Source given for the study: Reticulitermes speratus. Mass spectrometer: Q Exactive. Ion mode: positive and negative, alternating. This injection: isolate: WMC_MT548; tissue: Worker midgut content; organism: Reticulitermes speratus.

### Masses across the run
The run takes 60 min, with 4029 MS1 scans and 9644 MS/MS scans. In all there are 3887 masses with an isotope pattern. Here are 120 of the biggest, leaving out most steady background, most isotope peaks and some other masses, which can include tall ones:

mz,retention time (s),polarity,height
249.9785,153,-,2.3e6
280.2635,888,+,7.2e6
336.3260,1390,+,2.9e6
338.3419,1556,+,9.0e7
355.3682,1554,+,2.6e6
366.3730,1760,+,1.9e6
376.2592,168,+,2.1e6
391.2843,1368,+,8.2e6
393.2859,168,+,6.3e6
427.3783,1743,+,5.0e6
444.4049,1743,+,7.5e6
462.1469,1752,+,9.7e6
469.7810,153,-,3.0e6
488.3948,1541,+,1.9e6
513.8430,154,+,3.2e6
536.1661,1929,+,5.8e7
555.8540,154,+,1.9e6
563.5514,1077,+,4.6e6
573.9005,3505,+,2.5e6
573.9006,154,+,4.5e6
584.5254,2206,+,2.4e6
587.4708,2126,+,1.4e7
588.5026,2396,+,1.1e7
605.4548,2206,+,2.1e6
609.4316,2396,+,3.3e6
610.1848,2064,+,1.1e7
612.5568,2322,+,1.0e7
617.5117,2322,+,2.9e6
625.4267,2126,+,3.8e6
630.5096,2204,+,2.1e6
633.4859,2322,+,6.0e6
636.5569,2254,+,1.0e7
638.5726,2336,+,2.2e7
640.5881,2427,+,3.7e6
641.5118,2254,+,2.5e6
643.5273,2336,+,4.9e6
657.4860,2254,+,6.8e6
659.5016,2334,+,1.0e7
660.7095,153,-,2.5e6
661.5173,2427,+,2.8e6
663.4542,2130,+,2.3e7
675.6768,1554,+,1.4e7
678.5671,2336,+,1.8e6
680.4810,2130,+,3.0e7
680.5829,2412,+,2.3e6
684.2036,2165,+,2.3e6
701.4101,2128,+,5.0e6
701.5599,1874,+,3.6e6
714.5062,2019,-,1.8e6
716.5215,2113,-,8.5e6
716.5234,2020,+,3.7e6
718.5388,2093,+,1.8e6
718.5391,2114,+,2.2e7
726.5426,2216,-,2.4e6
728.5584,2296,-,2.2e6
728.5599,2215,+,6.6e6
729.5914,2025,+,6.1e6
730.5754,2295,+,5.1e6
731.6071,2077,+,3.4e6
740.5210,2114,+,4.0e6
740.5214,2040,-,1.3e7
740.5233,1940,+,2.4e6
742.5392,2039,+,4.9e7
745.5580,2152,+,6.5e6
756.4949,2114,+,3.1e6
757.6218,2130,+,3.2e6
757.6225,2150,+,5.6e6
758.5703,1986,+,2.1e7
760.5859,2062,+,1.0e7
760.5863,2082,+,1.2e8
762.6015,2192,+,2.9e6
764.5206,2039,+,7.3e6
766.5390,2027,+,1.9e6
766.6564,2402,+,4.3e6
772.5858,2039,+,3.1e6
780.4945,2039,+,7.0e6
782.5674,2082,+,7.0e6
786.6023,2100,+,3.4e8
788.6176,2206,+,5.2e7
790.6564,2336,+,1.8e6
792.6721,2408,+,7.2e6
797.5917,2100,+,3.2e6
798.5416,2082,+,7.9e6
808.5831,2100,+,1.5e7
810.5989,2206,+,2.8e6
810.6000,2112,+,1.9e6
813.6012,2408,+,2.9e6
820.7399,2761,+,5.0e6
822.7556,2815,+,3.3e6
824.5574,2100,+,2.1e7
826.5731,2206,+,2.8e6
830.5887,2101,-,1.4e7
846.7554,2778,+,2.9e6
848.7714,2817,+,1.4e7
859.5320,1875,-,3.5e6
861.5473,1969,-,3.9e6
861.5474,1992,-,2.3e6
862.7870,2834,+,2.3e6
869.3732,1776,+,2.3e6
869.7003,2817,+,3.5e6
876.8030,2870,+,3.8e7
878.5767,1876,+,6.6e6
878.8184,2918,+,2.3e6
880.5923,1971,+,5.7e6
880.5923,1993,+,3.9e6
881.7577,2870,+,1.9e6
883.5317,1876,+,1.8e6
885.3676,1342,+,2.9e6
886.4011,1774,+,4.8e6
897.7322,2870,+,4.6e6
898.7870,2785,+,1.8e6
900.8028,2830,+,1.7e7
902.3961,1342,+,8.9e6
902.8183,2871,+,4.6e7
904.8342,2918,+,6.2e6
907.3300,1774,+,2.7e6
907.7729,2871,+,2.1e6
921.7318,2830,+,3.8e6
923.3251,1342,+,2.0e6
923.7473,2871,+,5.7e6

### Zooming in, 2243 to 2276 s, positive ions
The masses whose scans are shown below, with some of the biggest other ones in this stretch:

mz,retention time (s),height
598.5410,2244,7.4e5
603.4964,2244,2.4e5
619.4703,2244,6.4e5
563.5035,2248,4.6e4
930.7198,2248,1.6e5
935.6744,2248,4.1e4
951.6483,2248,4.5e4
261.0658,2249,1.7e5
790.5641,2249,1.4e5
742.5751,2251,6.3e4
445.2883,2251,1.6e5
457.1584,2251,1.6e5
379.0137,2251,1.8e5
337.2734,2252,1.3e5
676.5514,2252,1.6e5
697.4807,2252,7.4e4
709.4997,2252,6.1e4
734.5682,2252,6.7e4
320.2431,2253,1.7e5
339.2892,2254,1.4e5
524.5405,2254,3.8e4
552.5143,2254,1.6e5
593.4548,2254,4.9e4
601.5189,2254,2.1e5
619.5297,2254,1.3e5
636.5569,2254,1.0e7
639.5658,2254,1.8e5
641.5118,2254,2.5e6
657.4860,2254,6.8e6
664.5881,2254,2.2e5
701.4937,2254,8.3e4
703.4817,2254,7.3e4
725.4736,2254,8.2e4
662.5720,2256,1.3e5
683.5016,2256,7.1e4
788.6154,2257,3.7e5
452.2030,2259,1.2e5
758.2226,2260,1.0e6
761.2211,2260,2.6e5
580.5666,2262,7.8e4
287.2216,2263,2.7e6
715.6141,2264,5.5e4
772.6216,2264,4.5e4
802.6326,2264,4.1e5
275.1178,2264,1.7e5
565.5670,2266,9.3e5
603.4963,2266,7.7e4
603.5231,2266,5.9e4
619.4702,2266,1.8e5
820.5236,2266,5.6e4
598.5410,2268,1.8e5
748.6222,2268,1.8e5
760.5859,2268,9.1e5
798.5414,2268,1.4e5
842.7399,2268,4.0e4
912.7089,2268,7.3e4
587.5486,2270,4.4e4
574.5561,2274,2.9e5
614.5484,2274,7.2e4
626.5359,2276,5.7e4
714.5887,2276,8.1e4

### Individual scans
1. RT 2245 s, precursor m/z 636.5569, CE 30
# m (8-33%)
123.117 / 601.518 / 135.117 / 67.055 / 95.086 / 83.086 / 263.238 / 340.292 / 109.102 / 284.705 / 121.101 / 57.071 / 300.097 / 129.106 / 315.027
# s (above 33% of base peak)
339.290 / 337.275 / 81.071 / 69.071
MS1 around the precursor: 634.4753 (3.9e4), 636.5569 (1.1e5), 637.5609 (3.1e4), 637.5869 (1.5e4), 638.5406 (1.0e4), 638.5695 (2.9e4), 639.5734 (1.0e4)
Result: diacylglycerol; DG 18:1_18:2; C39H70O5; [M+NH4]+.
Peak assignments:
  339.290 C21H39O3+
  337.275 C21H37O3+
  263.238 C18H31O+
  135.117 C10H15+
  123.117 C9H15+
  121.101 C9H13+
  109.102 C8H13+
  95.086 C7H11+
  83.086 C6H11+
  81.071 C6H9+
  69.071 C5H9+
  67.055 C5H7+
  57.071 C4H9+

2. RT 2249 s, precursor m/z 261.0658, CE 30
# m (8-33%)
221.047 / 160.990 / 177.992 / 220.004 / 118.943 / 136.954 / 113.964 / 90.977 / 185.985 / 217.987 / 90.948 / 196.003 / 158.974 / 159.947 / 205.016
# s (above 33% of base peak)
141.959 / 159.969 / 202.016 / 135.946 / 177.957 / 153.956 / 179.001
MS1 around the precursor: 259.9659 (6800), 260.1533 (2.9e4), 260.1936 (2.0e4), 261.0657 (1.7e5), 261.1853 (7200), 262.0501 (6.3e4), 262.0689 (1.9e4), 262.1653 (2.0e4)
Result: Probably not a sample metabolite as such: iron adduct ion, FeC9H19NO4+.

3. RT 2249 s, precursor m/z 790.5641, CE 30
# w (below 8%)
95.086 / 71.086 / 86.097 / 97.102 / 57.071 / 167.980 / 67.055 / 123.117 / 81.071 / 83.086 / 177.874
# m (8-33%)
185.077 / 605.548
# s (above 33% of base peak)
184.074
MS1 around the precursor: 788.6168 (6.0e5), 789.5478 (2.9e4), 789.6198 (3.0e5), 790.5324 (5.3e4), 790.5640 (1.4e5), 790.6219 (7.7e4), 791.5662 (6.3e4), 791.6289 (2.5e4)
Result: No confident formula. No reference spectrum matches.

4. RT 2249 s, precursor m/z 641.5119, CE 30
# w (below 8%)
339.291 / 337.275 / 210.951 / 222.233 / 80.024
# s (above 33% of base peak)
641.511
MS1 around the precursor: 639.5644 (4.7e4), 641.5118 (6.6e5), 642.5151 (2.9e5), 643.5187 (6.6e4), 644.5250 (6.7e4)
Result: Comes out with scan 1, and together they fit one molecule, C39H70O5, as [M+NH4]+ there and [M+Na]+ here. So this ion is probably C39H70NaO5+.
Peak assignments:
  641.511 C39H70NaO5+ (precursor)
  339.291 C21H39O3+
  337.275 C21H37O3+

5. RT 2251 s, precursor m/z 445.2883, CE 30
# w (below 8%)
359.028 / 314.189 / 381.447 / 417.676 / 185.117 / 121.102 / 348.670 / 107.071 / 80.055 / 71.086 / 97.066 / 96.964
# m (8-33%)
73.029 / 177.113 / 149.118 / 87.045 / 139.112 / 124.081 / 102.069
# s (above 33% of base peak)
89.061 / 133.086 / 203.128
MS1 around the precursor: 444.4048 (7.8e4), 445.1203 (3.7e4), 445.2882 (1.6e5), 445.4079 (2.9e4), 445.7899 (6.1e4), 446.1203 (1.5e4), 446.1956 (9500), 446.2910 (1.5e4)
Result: No confident formula. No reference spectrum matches.

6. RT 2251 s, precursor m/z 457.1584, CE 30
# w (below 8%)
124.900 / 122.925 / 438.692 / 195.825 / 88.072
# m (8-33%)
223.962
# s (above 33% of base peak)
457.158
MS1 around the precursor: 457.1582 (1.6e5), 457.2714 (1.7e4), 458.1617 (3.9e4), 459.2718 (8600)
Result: Ion formula probably C21H26N2NaO8+. Another ion of the same compound would help confirm this.

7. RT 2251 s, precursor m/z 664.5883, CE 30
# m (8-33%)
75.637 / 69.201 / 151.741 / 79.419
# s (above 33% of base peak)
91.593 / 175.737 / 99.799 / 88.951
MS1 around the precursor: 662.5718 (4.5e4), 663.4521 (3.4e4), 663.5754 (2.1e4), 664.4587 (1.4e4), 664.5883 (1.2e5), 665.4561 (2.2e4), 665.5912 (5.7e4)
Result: Ion formula probably C41H78NO5+. This scan alone may not settle the call. Much of the strong signal is not assigned to this ion.

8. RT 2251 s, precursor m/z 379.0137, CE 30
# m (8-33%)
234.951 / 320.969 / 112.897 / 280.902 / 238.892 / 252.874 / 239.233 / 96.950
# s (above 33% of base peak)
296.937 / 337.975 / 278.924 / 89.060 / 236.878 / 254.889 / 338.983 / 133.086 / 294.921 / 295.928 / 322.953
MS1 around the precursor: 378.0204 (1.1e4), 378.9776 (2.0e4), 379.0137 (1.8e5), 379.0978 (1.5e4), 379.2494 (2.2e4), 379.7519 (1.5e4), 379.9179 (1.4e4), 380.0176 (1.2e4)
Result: Likely inorganic or metal-containing ion.

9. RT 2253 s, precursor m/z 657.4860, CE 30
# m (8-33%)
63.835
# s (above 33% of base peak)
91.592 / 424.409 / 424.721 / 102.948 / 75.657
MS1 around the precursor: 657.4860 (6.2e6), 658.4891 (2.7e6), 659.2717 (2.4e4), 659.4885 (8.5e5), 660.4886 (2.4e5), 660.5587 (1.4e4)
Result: Comes out with scan 1, and the two masses fit one molecule, C39H70O5, as [M+NH4]+ there and [M+K]+ here. The ion is then C39H70KO5+.

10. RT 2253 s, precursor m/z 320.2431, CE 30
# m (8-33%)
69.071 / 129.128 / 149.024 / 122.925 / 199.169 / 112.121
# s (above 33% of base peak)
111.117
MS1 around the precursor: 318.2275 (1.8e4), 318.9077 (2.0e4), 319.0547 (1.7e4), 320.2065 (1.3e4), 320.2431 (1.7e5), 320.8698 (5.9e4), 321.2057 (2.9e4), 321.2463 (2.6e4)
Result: Likely formula C16H30O5 ([M+NH4]+, ion C16H34NO5+).
Peak assignments:
  199.169 C12H23O2+ (C4H11NO3 lost)
  129.128 C8H17O+ (C8H17NO4 lost)
  111.117 C8H15+
  69.071 C5H9+

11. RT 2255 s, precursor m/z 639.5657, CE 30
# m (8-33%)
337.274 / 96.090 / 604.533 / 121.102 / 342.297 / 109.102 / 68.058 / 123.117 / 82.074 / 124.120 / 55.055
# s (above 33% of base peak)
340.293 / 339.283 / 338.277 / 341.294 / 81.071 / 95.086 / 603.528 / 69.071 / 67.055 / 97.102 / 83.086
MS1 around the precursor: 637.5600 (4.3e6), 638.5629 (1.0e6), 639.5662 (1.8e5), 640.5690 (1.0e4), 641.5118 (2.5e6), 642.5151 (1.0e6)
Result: No confident formula. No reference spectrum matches.

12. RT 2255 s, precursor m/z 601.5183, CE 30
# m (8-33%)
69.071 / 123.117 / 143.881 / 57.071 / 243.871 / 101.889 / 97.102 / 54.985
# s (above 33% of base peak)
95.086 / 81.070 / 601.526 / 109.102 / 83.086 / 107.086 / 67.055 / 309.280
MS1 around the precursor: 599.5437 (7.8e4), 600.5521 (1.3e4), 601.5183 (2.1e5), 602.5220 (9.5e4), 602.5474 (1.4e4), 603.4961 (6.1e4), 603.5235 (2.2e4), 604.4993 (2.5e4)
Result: Elutes with scan 1, and together they fit one molecule, C39H70O5, as [M+NH4]+ there and [M+H-H2O]+ here. From this scan alone: Candidate ion formulas, none certain: C39H69O4+ 0.77. Top candidate: [M+H]+ of C39H68O4. Under C39H69O4+: peaks explained: 309.280 C20H37O2+, 123.117 C9H15+, 109.102 C8H13+, 107.086 C8H11+, 97.102 C7H13+, 95.086 C7H11+, 83.086 C6H11+, 81.070 C6H9+, 69.071 C5H9+, 67.055 C5H7+, 57.071 C4H9+. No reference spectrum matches.

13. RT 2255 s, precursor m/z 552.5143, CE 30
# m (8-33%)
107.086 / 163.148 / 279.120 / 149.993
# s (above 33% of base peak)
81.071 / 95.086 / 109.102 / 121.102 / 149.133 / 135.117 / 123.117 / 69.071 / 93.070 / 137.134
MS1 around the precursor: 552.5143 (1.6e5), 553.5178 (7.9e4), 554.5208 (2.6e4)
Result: Composition C38H66NO+; not identified further.
Peak assignments:
  163.148 C12H19+
  149.133 C11H17+
  137.134 C10H17+
  135.117 C10H15+
  123.117 C9H15+
  121.102 C9H13+
  109.102 C8H13+
  107.086 C8H11+
  95.086 C7H11+
  93.070 C7H9+
  81.071 C6H9+
  69.071 C5H9+

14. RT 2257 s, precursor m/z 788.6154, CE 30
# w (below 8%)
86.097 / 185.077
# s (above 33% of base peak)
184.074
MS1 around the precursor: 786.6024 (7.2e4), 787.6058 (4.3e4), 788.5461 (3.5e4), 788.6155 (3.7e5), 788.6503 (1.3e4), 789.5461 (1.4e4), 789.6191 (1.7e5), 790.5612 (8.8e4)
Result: [M+H]+ of PC 36:1, C44H86NO8P (rule-based lipid annotation).
Peak assignments:
  184.074 C5H15NO4P+
  86.097 C5H12N+

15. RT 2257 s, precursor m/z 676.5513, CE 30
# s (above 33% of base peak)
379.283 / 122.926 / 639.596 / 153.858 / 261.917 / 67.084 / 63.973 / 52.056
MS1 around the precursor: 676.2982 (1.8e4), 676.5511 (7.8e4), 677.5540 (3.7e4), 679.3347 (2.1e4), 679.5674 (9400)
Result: Likely inorganic or metal-containing ion.

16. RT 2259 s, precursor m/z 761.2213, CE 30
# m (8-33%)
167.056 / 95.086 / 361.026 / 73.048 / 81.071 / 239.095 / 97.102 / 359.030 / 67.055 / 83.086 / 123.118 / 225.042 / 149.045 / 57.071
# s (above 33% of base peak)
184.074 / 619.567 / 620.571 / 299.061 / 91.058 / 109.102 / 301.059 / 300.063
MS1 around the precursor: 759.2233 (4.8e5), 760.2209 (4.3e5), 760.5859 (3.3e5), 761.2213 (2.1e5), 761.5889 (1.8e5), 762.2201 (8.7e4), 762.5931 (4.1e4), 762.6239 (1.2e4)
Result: No confident formula. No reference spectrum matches. The spectrum may be mixed.

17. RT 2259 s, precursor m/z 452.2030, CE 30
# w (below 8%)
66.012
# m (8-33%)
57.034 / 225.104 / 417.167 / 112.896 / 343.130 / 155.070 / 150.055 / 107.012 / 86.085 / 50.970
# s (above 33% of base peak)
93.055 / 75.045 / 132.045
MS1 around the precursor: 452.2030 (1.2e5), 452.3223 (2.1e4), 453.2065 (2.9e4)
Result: Likely formula C21H26N2O8 ([M+NH4]+, ion C21H30N3O8+).
Peak assignments:
  417.167 C21H25N2O7+ (H2O + NH3 lost)
  343.130 C18H19N2O5+
  155.070 C8H11O3+
  150.055 C8H8NO2+
  132.045 C8H6NO+
  93.055 C3H9O3+
  75.045 C3H7O2+
  57.034 C3H5O+
Possible structures for C21H26N2O8 [M+NH4]+ (probability):
  O=C(Nc1ccc(Cc2ccc(NC(=O)OCC(O)CO)cc2)cc1)OCC(O)CO (in silico) (21%)
  O=C(Nc1ccc(Cc2ccc(NC(=O)OC(CO)CO)cc2)cc1)OC(CO)CO (6%)
  other (73%)

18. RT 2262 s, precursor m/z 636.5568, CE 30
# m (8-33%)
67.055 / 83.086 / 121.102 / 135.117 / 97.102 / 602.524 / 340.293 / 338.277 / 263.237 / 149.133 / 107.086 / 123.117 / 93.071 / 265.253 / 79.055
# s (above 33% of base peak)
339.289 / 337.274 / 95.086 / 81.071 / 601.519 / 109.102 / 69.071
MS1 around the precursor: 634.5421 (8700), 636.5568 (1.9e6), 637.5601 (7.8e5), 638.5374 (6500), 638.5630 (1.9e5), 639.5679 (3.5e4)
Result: Fragments are those of a diacylglycerol. Mass fits DG 18:1_18:2, C39H70O5, as [M+NH4]+.
Peak assignments:
  601.519 C39H69O4+ (H2O + NH3 lost)
  339.289 C21H39O3+
  337.274 C21H37O3+
  265.253 C18H33O+
  263.237 C18H31O+
  149.133 C11H17+
  135.117 C10H15+
  123.117 C9H15+
  121.102 C9H13+
  109.102 C8H13+
  107.086 C8H11+
  97.102 C7H13+
  95.086 C7H11+
  93.071 C7H9+
  83.086 C6H11+
  81.071 C6H9+
  79.055 C6H7+
  69.071 C5H9+
  67.055 C5H7+

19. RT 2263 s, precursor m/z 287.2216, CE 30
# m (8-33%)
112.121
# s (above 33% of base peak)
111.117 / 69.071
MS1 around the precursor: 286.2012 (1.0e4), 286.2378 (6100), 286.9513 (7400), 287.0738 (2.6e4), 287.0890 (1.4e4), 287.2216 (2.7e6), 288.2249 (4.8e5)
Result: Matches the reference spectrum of 2,2,4-Trimethyl-1,3-pentadienol diisobutyrate. Formula C16H30O4, ion [M+H]+, structure CC(C)C(=O)OCC(C)(C)C(OC(=O)C(C)C)C(C)C.
Peak assignments:
  111.117 C8H15+ (C8H16O4 lost)
  69.071 C5H9+

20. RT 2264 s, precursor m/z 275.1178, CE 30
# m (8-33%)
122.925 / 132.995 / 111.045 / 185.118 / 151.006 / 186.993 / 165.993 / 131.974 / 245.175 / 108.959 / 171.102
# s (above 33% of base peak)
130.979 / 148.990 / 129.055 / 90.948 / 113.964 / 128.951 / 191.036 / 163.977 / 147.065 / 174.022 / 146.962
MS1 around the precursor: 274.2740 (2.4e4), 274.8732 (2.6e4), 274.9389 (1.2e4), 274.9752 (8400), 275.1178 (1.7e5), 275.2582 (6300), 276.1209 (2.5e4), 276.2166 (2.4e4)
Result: Probably not a sample metabolite as such: iron adduct ion, FeC11H25NO3+.

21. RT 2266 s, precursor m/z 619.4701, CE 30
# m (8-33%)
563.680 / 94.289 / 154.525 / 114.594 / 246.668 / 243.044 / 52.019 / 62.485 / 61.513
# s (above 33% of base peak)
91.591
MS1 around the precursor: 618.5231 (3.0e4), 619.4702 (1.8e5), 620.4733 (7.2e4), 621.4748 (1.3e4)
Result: Composition C36H68KO5+; not identified further. Another ion of the same compound would help confirm this. Much of the strong signal is not assigned to this ion.

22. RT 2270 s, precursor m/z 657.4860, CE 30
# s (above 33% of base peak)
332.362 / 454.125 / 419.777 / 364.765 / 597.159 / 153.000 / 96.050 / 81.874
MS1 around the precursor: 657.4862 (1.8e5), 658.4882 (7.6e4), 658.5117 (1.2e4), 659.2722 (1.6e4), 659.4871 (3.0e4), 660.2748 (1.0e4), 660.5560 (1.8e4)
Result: This mass peaks at the same time as that of scan 1, and together they fit one molecule, C39H70O5, as [M+NH4]+ there and [M+K]+ here. The ion is then C39H70KO5+.

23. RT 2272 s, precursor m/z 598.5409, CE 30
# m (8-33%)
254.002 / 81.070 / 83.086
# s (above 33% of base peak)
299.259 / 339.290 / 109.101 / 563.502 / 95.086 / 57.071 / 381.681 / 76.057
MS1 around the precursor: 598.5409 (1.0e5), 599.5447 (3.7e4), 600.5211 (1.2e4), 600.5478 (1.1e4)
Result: Appears at about the same time as scan 21, and together they fit one molecule, C36H68O5, as [M+K]+ there and [M+NH4]+ here. DG 15:0_18:1, C36H68O5, [M+NH4]+; diacylglycerol by its class-specific fragments.
Peak assignments:
  339.290 C21H39O3+
  299.259 C18H35O3+
  109.101 C8H13+
  95.086 C7H11+
  83.086 C6H11+
  81.070 C6H9+
  57.071 C4H9+

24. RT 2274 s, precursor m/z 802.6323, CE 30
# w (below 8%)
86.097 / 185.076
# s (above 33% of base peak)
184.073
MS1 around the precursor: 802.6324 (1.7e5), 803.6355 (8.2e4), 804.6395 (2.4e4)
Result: Lipid: PC 37:1 (C45H88NO8P, [M+H]+). Only the total of carbons and double bonds is known.
Peak assignments:
  184.073 C5H15NO4P+
  86.097 C5H12N+

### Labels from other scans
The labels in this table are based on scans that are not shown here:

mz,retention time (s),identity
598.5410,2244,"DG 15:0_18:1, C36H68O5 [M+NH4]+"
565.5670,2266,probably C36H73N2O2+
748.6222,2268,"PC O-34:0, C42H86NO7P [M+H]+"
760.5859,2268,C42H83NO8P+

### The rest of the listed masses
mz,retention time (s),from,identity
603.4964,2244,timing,probably [M+Na]+ of the molecule that gives 598.5410 (DG 15:0_18:1)
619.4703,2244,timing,probably [M+K]+ of the molecule that gives 598.5410 (DG 15:0_18:1)
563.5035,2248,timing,probably [M+H-H2O]+ of the molecule that gives 598.5410 (DG 15:0_18:1)
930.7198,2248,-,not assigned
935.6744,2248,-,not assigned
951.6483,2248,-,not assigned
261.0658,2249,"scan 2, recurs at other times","probably an iron adduct ion (perhaps background, or a peak's tail)"
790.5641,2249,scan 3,not assigned
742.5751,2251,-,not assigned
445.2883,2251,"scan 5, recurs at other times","not assigned (perhaps background, or a peak's tail)"
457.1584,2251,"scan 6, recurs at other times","tentatively C21H26N2NaO8+ (perhaps background, or a peak's tail)"
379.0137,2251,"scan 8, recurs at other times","probably an inorganic or metal-containing ion (perhaps background, or a peak's tail)"
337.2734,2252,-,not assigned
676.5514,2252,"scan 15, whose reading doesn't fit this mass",not assigned
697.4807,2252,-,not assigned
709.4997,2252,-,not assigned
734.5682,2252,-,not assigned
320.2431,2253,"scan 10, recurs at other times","probably C16H30O5 [M+NH4]+ (perhaps background, or a peak's tail)"
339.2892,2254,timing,probably an in-source fragment of the molecule that gives 636.5569 (DG 18:1_18:2)
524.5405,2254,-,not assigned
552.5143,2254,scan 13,C38H66NO+
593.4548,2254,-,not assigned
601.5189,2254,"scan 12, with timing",probably [M+H-H2O]+ of the molecule that gives 636.5569 (DG 18:1_18:2)
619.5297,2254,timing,probably [M+H]+ of the molecule that gives 636.5569 (DG 18:1_18:2)
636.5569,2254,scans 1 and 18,"DG 18:1_18:2, C39H70O5 [M+NH4]+"
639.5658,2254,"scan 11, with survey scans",probably an isotope peak of 636.5569
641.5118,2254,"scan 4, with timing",probably [M+Na]+ of the molecule that gives 636.5569 (DG 18:1_18:2)
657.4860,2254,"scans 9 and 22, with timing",probably [M+K]+ of the molecule that gives 636.5569 (DG 18:1_18:2)
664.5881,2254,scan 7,tentatively C41H78NO5+ (the spectrum may be mixed)
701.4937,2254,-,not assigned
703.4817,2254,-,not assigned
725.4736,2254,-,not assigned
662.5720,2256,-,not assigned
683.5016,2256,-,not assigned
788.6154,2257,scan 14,"PC 36:1, C44H86NO8P [M+H]+"
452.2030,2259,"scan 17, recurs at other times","probably C21H26N2O8 [M+NH4]+ (perhaps background, or a peak's tail)"
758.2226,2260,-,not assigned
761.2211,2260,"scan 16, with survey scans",probably an isotope peak of 758.2226
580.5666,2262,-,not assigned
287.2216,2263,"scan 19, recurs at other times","putatively 2,2,4-Trimethyl-1,3-pentadienol diisobutyrate, C16H30O4 [M+H]+, usually a lab contaminant (perhaps background, or a peak's tail)"
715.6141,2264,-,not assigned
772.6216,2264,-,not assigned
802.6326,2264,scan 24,"PC 37:1, C45H88NO8P [M+H]+"
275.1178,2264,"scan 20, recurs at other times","probably an iron adduct ion (perhaps background, or a peak's tail)"
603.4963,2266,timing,probably [M+Na]+ of the molecule that gives 598.5410 (DG 15:0_18:1)
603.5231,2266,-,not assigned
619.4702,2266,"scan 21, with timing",probably [M+K]+ of the molecule that gives 598.5410 (DG 15:0_18:1)
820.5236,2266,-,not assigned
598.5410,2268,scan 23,"DG 15:0_18:1, C36H68O5 [M+NH4]+"
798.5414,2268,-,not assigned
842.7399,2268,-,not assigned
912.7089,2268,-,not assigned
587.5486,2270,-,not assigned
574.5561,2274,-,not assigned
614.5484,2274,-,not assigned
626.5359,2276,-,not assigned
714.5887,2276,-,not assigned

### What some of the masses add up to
- At 2244 s, 4 masses probably come from one molecule, DG 15:0_18:1 (C36H68O5): 598.5410 [M+NH4]+, 603.4964 [M+Na]+, 619.4703 [M+K]+ and 563.5035 [M+H-H2O]+.
- At 2254 s, 6 masses probably come from one molecule, DG 18:1_18:2 (C39H70O5): 636.5569 [M+NH4]+, 619.5297 [M+H]+, 641.5118 [M+Na]+, 657.4860 [M+K]+, 601.5189 [M+H-H2O]+ and 339.2892 fragment.
- At 2268 s, 3 masses probably come from one molecule, DG 15:0_18:1 (C36H68O5): 598.5410 [M+NH4]+, 603.4963 [M+Na]+ and 619.4702 [M+K]+.